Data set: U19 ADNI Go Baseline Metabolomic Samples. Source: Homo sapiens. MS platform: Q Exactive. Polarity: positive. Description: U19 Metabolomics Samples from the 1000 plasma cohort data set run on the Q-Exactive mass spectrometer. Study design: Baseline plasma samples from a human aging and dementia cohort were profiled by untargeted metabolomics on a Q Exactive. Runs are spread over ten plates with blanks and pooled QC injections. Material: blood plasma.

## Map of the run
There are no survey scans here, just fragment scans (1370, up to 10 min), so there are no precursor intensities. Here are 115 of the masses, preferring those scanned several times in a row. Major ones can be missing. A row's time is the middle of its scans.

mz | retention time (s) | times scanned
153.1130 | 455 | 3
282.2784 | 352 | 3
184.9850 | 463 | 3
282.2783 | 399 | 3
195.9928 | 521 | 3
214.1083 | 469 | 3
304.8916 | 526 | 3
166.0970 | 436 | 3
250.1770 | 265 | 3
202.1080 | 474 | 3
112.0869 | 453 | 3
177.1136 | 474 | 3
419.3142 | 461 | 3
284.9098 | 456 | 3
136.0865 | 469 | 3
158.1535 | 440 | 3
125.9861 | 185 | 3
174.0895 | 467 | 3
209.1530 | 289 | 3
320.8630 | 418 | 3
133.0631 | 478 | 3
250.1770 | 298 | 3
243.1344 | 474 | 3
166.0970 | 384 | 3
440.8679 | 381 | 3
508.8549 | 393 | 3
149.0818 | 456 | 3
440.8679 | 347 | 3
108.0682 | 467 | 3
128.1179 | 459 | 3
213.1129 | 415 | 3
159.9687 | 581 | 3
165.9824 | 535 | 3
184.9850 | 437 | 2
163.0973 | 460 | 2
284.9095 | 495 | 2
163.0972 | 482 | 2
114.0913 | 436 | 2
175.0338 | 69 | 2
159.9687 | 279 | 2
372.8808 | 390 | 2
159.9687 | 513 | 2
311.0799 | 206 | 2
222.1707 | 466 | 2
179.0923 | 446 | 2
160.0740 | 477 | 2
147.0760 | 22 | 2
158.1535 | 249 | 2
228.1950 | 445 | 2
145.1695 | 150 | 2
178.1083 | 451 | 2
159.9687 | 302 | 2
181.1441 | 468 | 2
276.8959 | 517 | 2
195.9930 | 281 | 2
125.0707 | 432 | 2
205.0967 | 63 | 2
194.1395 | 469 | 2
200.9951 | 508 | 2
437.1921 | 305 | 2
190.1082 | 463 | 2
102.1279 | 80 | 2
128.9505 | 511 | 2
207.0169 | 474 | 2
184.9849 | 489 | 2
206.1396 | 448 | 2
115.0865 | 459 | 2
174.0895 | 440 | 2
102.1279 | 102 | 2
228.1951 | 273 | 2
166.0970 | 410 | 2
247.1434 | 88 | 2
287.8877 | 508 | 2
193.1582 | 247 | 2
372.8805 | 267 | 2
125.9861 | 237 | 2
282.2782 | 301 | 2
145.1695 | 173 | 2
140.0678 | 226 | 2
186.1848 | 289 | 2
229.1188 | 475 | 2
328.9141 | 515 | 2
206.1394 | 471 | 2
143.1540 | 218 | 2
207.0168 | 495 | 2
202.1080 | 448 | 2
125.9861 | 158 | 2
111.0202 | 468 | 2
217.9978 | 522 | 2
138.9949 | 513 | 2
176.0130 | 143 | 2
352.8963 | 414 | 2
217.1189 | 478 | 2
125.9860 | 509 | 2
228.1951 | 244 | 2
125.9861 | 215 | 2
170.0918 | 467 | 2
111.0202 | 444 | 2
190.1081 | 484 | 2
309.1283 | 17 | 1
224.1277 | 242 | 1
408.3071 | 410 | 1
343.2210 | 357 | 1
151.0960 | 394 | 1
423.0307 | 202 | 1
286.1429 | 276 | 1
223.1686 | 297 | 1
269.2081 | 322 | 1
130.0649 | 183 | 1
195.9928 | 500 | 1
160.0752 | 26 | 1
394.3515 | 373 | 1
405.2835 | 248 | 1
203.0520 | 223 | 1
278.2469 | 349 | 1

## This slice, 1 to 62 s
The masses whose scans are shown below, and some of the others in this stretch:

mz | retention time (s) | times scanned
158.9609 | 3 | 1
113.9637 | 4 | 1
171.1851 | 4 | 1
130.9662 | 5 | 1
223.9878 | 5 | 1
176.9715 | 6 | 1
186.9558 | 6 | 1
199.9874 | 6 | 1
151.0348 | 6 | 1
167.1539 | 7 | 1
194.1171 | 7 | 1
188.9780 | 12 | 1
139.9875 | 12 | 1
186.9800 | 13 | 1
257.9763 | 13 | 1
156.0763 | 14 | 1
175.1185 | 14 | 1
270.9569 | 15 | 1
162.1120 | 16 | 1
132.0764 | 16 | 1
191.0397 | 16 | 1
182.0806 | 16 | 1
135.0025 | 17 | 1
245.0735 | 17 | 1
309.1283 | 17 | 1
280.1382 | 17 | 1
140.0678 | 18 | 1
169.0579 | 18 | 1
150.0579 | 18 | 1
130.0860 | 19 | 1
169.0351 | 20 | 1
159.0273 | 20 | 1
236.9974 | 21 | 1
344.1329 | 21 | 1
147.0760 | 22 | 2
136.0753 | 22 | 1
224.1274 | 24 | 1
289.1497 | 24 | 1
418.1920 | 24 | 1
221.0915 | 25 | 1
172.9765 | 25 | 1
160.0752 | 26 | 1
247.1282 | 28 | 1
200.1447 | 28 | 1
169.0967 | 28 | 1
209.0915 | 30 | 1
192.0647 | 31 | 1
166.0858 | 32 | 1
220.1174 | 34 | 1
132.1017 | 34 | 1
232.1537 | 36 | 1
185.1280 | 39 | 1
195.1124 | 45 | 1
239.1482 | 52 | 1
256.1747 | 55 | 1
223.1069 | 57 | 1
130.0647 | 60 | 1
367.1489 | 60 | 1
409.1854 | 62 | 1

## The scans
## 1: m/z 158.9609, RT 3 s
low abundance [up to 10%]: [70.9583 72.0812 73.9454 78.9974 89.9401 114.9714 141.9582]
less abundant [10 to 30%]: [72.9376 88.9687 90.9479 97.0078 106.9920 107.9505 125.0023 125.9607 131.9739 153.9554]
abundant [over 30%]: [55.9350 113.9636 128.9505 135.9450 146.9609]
Reads as inorganic or metal-containing ion.

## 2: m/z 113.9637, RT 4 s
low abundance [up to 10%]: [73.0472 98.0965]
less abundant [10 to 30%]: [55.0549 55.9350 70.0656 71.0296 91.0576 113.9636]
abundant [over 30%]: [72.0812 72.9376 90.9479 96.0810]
Probably not a sample metabolite as such: iron adduct ion, FeC2H4NO+. A better scan would help confirm this.

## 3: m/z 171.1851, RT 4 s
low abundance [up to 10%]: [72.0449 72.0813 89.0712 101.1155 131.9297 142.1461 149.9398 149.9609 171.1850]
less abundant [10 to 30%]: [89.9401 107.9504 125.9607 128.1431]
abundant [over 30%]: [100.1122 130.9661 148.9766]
The ion is C10H23N2+. A better scan would help confirm this. Some main peaks are unassigned, so the spectrum may be mixed.

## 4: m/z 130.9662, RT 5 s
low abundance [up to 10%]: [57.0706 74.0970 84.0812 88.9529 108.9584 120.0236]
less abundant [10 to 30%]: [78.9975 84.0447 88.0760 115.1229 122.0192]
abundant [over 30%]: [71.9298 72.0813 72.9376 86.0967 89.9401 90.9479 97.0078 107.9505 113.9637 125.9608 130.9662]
Probably not a sample metabolite as such: iron adduct ion, FeC2H5NO2+.

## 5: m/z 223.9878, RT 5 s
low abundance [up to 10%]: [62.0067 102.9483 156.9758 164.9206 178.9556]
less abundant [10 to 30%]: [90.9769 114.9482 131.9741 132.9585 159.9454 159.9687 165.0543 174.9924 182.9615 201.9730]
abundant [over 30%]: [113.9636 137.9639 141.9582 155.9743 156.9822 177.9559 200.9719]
Reads as inorganic or metal-containing ion.

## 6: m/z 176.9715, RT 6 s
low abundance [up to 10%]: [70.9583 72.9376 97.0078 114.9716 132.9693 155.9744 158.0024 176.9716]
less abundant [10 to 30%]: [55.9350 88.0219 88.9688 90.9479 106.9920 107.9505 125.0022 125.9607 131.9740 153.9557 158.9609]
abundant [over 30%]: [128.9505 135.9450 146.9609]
Reads as inorganic or metal-containing ion.

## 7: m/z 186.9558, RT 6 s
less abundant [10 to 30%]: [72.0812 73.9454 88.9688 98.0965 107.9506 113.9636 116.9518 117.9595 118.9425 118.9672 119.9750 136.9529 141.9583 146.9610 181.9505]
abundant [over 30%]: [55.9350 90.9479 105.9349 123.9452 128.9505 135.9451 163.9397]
Reads as inorganic or metal-containing ion.

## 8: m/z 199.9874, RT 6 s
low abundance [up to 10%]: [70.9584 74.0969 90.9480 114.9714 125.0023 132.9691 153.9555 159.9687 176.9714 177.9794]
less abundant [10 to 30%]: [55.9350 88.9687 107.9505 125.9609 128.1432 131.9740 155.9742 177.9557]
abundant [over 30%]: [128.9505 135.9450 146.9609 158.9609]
Reads as inorganic or metal-containing ion.

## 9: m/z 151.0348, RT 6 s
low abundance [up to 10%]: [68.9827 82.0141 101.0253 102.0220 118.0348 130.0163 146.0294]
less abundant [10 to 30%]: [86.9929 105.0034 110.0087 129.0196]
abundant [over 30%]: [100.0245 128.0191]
Probably not a sample metabolite as such: magnesium adduct ion, MgC5H7N2O2+.

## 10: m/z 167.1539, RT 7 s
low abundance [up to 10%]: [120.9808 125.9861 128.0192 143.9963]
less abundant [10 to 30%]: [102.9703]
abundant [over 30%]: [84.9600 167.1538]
Tentative composition C10H19N2+. This spectrum alone may not be enough to confirm it. Some main peaks are unassigned, so the spectrum may be mixed.

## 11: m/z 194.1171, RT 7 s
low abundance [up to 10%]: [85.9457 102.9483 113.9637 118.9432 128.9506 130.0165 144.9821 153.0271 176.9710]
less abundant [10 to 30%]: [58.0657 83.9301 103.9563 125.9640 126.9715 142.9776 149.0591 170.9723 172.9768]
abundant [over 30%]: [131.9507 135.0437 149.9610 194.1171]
Precursor loses C2H7N to 149.0591, C3H9N to 135.0437. Tentative composition C11H16NO2+. A better scan would help confirm this. Some main peaks are unassigned, so the spectrum may be mixed.

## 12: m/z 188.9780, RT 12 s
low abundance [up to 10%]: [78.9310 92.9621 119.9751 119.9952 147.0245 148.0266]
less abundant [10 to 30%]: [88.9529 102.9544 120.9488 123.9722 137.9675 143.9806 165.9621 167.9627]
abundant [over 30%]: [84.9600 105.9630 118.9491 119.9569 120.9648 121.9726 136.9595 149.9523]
Reads as inorganic or metal-containing ion.

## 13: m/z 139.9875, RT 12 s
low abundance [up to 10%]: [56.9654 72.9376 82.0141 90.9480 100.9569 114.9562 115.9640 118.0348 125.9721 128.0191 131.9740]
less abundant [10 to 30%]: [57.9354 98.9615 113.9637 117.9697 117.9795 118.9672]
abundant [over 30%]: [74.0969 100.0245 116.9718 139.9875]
Reads as inorganic or metal-containing ion. A better scan would help confirm this.

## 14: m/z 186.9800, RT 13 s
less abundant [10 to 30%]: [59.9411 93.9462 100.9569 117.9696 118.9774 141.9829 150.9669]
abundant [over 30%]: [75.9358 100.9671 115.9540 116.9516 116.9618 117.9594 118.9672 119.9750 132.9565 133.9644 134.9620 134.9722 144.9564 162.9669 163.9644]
Reads as inorganic or metal-containing ion.

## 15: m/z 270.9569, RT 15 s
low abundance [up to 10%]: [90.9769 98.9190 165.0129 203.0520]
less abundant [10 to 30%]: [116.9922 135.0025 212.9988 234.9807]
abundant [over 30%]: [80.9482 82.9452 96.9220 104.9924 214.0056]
Reads as inorganic or metal-containing ion. A better scan would help confirm this.

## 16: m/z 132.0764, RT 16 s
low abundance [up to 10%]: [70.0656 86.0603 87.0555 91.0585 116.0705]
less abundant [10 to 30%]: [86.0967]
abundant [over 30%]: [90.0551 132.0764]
[M+H]+ of C4H9N3O2, probably Creatine, CN(CC(=O)O)C(=N)N.
Possible structures for C4H9N3O2 [M+H]+ (probability):
Creatine, CN(CC(=O)O)C(=N)N 0.89
not listed 0.11

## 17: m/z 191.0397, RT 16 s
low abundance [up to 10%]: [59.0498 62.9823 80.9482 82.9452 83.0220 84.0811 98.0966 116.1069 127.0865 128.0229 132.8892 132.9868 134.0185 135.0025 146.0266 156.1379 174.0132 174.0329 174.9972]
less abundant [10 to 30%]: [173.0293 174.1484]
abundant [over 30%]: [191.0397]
Precursor loses NH3 to 174.0132, H2O to 173.0293. No formula scored well. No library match.

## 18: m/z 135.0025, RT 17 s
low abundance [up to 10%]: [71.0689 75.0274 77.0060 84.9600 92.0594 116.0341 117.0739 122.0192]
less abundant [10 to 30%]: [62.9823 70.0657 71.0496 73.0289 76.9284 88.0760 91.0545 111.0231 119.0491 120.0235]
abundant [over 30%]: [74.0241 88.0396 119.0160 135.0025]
No formula scored well. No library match.

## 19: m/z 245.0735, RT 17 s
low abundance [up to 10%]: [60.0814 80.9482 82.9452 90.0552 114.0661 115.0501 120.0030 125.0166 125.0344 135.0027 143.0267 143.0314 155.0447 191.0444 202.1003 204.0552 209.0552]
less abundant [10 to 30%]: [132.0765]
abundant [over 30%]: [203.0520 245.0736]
Tentative composition C7H14N2NaO6+.

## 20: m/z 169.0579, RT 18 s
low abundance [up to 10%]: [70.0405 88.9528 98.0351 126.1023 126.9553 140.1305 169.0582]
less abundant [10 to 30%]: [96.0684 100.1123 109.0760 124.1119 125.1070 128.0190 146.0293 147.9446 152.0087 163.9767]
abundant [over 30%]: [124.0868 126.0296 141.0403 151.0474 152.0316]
Precursor loses NH3 to 152.0316, H2O to 151.0474. [M+Na]+ of C5H10N2O3; a weak lead is Glutamine, NC(=O)CCC(N)C(=O)O or something close to it.

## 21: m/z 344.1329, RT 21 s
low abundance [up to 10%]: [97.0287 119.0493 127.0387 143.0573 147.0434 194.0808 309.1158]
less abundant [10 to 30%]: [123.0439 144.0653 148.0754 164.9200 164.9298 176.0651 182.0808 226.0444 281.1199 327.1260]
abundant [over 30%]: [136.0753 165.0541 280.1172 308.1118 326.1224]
Precursor loses H2O to 326.1224, 2 H2O to 308.1118, CH2O2 + H2O to 280.1172, C6H10O5 to 182.0808. C15H22NO8+; most likely C15H21NO8 as [M+H]+. No structure assigned.
Possible structures for C15H21NO8 [M+H]+ (probability):
N-(1-deoxy-fructopyranos-1-yl)-tyrosine betaine, O=C(O)C(Cc1ccc(O)cc1)NCC1(O)OCC(O)C(O)C1O 0.18
N-Fructosyl tyrosine, O=C(O)C(Cc1ccc(O)cc1)NCC1(O)OC(CO)C(O)C1O 0.17
O=C(O)C(Cc1ccc(O)cc1)NCC(=O)C(O)C(O)C(O)CO 0.03
not listed 0.62

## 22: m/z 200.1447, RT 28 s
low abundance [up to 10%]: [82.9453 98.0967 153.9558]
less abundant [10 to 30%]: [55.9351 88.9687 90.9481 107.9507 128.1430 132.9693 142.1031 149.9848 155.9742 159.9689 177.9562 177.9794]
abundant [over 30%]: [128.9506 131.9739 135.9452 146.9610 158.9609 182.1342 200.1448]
Precursor loses H2O to 182.1342. Small ions: 128.1430 C8H18N+. No formula scored well. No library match.

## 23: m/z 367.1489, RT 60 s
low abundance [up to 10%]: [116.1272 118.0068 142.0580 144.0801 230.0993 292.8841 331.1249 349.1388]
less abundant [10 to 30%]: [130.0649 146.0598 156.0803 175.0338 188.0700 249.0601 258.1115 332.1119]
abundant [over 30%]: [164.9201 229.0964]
Precursor loses H2O + NH3 to 332.1119. The ion is C17H23N2O7+.

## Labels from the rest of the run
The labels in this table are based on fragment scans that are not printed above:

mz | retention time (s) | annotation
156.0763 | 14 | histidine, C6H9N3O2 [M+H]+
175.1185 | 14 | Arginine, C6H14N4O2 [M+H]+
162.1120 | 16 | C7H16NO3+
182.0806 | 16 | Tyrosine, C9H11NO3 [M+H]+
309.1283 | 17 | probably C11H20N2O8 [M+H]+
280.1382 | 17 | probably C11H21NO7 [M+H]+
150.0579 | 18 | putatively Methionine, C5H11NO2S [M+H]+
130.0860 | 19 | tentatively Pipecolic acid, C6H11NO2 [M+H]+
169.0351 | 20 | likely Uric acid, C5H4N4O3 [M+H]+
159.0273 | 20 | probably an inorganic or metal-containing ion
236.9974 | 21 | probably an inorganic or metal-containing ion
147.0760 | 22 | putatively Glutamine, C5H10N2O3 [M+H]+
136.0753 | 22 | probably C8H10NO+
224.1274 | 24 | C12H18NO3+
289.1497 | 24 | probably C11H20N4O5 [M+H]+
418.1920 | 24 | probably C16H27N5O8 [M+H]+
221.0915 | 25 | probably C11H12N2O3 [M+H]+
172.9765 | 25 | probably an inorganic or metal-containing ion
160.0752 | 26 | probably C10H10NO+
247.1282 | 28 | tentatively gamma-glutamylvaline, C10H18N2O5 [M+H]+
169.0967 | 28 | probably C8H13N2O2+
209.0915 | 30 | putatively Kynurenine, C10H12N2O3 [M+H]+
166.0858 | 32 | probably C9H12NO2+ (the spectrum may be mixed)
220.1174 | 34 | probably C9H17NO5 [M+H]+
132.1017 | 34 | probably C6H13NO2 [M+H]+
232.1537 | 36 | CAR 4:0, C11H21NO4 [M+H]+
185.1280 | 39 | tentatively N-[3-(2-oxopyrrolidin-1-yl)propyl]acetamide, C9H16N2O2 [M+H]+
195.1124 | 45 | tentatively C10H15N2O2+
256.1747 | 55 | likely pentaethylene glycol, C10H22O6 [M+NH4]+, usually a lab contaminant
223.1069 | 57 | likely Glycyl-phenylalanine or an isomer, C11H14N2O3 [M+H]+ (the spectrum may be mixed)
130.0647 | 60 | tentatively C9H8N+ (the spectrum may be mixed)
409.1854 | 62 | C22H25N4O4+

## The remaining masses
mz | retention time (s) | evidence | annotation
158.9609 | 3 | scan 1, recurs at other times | probably an inorganic or metal-containing ion (perhaps background, or a peak's tail)
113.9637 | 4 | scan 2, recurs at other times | probably an iron adduct ion (perhaps background, or a peak's tail)
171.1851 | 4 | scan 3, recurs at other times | probably C10H23N2+ (the spectrum may be mixed) (perhaps background, or a peak's tail)
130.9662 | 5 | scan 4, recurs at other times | probably an iron adduct ion (perhaps background, or a peak's tail)
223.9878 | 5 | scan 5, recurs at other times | probably an inorganic or metal-containing ion (perhaps background, or a peak's tail)
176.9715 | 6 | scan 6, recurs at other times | probably an inorganic or metal-containing ion (perhaps background, or a peak's tail)
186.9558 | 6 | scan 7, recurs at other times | probably an inorganic or metal-containing ion (perhaps background, or a peak's tail)
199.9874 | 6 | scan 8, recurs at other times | probably an inorganic or metal-containing ion (perhaps background, or a peak's tail)
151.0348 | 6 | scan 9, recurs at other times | probably a magnesium adduct ion (perhaps background, or a peak's tail)
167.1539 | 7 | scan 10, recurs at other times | tentatively C10H19N2+ (the spectrum may be mixed) (perhaps background, or a peak's tail)
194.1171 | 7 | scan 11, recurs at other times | tentatively C11H16NO2+ (the spectrum may be mixed) (perhaps background, or a peak's tail)
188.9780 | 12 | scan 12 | probably an inorganic or metal-containing ion
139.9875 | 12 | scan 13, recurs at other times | probably an inorganic or metal-containing ion (perhaps background, or a peak's tail)
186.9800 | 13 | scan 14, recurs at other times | probably an inorganic or metal-containing ion (perhaps background, or a peak's tail)
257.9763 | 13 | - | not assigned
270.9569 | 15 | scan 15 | probably an inorganic or metal-containing ion
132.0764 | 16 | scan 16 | likely Creatine, C4H9N3O2 [M+H]+
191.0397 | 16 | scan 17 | not assigned
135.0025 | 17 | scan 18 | not assigned
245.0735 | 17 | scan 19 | tentatively C7H14N2NaO6+
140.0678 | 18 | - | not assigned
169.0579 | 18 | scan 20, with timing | probably [M+Na]+ of the molecule that gives 147.0760 (putatively Glutamine)
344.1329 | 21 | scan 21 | probably C15H21NO8 [M+H]+
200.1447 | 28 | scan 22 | not assigned
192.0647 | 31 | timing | probably [M+H-NH3]+ of the molecule that gives 209.0915 (putatively Kynurenine)
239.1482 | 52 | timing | probably [M+H]+ of the molecule that gives 256.1747 (likely pentaethylene glycol), usually a lab contaminant
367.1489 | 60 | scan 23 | C17H23N2O7+

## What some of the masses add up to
- At 22 s, 2 masses probably come from one molecule, putatively Glutamine (C5H10N2O3): 147.0760 [M+H]+ and 169.0579 [M+Na]+.
- At 30 s, 2 masses probably come from one molecule, putatively Kynurenine (C10H12N2O3): 209.0915 [M+H]+ and 192.0647 [M+H-NH3]+.
- At 55 s, 2 masses probably come from one molecule, likely pentaethylene glycol (C10H22O6), usually a lab contaminant: 256.1747 [M+NH4]+ and 239.1482 [M+H]+.